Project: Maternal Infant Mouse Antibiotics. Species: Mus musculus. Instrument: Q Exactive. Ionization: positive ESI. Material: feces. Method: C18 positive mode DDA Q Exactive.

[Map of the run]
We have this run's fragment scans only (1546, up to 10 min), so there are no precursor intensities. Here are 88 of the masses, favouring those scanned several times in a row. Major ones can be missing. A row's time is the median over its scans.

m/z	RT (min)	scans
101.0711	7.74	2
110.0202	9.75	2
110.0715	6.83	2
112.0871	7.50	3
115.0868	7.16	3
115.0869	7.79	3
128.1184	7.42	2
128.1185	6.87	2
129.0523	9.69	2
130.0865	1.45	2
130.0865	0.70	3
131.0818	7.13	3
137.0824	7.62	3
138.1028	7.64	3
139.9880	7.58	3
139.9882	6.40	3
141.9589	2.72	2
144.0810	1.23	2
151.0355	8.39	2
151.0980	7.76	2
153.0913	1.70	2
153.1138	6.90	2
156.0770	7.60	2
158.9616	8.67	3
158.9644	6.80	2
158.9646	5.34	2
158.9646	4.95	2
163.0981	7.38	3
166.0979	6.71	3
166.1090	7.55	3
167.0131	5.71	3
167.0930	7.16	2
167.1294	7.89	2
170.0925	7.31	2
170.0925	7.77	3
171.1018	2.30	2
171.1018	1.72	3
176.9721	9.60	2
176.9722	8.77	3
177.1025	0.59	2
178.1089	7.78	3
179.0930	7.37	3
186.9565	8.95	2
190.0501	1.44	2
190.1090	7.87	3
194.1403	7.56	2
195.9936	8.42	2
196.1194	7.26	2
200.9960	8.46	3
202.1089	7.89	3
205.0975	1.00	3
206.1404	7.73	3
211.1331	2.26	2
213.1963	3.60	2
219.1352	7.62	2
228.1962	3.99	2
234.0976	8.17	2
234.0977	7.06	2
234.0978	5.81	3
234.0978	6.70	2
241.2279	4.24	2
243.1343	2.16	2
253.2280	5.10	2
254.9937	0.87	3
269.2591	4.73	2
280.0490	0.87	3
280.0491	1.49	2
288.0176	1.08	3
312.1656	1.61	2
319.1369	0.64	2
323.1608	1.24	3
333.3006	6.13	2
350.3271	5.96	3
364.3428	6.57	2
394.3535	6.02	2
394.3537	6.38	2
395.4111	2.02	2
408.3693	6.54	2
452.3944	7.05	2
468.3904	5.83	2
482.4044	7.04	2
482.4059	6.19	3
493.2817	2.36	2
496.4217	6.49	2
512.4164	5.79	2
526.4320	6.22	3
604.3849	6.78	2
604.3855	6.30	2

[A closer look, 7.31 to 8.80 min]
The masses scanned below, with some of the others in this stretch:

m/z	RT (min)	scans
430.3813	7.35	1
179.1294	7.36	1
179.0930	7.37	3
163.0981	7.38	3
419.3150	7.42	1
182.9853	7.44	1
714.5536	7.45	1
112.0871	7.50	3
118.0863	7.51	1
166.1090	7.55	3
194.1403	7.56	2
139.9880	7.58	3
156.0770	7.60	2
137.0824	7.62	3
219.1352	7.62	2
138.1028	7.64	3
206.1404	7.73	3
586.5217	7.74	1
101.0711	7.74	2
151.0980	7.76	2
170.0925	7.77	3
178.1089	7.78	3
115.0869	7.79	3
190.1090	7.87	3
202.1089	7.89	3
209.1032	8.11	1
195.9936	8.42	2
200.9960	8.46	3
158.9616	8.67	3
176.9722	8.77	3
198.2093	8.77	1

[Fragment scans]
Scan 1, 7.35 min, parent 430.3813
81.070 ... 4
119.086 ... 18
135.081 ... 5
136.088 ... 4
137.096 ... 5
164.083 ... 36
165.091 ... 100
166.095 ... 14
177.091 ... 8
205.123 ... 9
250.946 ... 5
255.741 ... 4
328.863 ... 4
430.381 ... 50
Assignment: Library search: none. Candidate ion formulas, none certain: C25H53NO2P+ 0.14. Fragments with one fitting formula: 165.091 C10H13O2+, 137.096 C9H13O+, 135.081 C9H11O+, 119.086 C9H11+.

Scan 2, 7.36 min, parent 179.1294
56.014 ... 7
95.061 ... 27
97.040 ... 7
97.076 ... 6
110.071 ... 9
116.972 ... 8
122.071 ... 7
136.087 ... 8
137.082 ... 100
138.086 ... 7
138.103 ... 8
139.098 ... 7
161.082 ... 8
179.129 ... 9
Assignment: Fragments: 137.082 C6H9N4+, 110.071 C5H8N3+, 95.061 C5H7N2+. C9H15N4+; most likely C9H14N4 as [M+H]+. No structure assigned. (p = 0.71)

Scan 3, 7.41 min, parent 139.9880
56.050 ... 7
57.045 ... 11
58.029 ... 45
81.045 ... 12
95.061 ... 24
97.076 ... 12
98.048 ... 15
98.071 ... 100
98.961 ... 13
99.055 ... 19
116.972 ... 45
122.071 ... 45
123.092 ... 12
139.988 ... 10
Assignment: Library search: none. No confident formula.

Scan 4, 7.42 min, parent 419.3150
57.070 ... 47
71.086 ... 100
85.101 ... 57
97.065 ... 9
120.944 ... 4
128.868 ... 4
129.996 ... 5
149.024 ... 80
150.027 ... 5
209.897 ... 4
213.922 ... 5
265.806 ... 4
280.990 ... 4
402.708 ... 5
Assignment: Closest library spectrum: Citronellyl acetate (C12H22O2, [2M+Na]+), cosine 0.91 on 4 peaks; too weak to name it. No confident formula. Fragments with one fitting formula: 97.065 C6H9O+, 85.101 C6H13+, 71.086 C5H11+.

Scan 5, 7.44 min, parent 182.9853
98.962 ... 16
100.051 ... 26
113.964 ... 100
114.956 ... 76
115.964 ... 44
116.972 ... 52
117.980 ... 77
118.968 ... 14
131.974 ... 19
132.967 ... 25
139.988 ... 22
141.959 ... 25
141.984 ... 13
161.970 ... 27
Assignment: Likely inorganic or metal-containing ion. (p = 0.80)

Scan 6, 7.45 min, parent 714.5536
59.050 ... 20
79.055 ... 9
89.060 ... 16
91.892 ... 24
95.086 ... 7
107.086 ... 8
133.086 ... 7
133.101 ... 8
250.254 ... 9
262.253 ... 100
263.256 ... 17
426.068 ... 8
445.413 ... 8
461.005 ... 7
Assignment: Fragments: 262.253 C18H32N+, 250.254 C17H32N+, 133.101 C10H13+, 107.086 C8H11+, 79.055 C6H7+, 59.050 C3H7O+. Tentatively the lipid HexCer 34:2;O3 (C40H75NO9, [M+H]+). (p = 0.57)

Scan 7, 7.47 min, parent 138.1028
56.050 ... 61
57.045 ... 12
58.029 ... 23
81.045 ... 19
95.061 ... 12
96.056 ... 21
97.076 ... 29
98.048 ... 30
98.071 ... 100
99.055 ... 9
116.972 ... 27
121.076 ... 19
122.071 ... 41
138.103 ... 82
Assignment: C7H12N3+; most likely C7H11N3 as [M+H]+. No structure assigned. (p = 0.81)

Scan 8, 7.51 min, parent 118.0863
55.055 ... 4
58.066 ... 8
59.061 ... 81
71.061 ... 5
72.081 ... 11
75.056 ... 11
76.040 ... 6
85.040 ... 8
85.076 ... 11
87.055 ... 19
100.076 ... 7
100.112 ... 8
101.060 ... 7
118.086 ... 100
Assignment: Fragments: 72.081 C4H10N+, 58.066 C3H8N+. Ion formula C5H12NO2+; adduct and structure open. Some main peaks are unassigned, so the spectrum may be mixed.

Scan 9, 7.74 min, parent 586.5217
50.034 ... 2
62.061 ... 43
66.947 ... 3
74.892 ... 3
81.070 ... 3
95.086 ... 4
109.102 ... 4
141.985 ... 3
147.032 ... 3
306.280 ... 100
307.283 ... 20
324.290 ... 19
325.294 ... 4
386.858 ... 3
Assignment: Assigned product ions: 324.290 C20H38NO2+, 306.280 C20H36NO+, 62.061 C2H8NO+. C38H68NO3+; most likely C38H67NO3 as [M+H]+. No structure assigned. (p = 0.92). Class: Fatty Acyls.
Ranked candidates for C38H67NO3 [M+H]+:
  0.17 CCCCCC=CCC=CCCCCCCCC(=O)NCCOC(=O)CCCCCCCC=CCC=CCCCCC (in silico)
  0.14 CCCCCC=CCC=CCCCCCCCC(=O)N(CCO)C(=O)CCCCCCCC=CCC=CCCCCC
  0.69 something else

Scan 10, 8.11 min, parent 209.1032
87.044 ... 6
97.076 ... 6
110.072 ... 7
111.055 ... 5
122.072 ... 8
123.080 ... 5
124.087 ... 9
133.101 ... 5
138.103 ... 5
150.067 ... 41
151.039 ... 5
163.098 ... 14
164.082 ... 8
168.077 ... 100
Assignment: Ion formula C9H13N4O2+; adduct and structure open. (p = 0.94)

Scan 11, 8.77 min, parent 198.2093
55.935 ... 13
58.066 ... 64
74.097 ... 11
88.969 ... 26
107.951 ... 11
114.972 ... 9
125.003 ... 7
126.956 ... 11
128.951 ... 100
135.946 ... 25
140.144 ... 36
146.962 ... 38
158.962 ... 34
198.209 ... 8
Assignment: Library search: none. No confident formula. Fragments with one fitting formula: 140.144 C9H18N+.

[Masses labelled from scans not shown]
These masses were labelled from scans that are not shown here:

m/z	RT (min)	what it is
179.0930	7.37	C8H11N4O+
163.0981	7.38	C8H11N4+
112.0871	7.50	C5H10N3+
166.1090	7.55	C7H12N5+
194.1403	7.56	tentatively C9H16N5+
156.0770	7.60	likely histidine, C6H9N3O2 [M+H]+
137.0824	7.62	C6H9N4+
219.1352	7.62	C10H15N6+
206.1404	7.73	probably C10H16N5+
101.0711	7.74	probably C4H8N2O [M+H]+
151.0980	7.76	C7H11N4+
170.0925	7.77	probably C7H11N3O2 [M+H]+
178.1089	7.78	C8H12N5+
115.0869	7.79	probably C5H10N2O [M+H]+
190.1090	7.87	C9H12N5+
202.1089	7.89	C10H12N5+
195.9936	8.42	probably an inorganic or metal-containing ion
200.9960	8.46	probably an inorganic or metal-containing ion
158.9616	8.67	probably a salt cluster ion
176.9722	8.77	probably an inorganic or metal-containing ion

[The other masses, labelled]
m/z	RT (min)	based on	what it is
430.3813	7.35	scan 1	unassigned
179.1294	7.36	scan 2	probably C9H14N4 [M+H]+
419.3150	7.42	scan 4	unassigned
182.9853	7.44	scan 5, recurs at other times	probably an inorganic or metal-containing ion (perhaps background, or a peak's tail)
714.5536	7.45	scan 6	tentatively HexCer 34:2;O3, C40H75NO9 [M+H]+
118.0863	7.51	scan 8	probably C5H12NO2+ (the spectrum may be mixed)
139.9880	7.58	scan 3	unassigned
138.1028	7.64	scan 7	probably C7H11N3 [M+H]+
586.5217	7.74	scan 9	probably C38H67NO3 [M+H]+
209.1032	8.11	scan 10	C9H13N4O2+
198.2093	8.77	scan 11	unassigned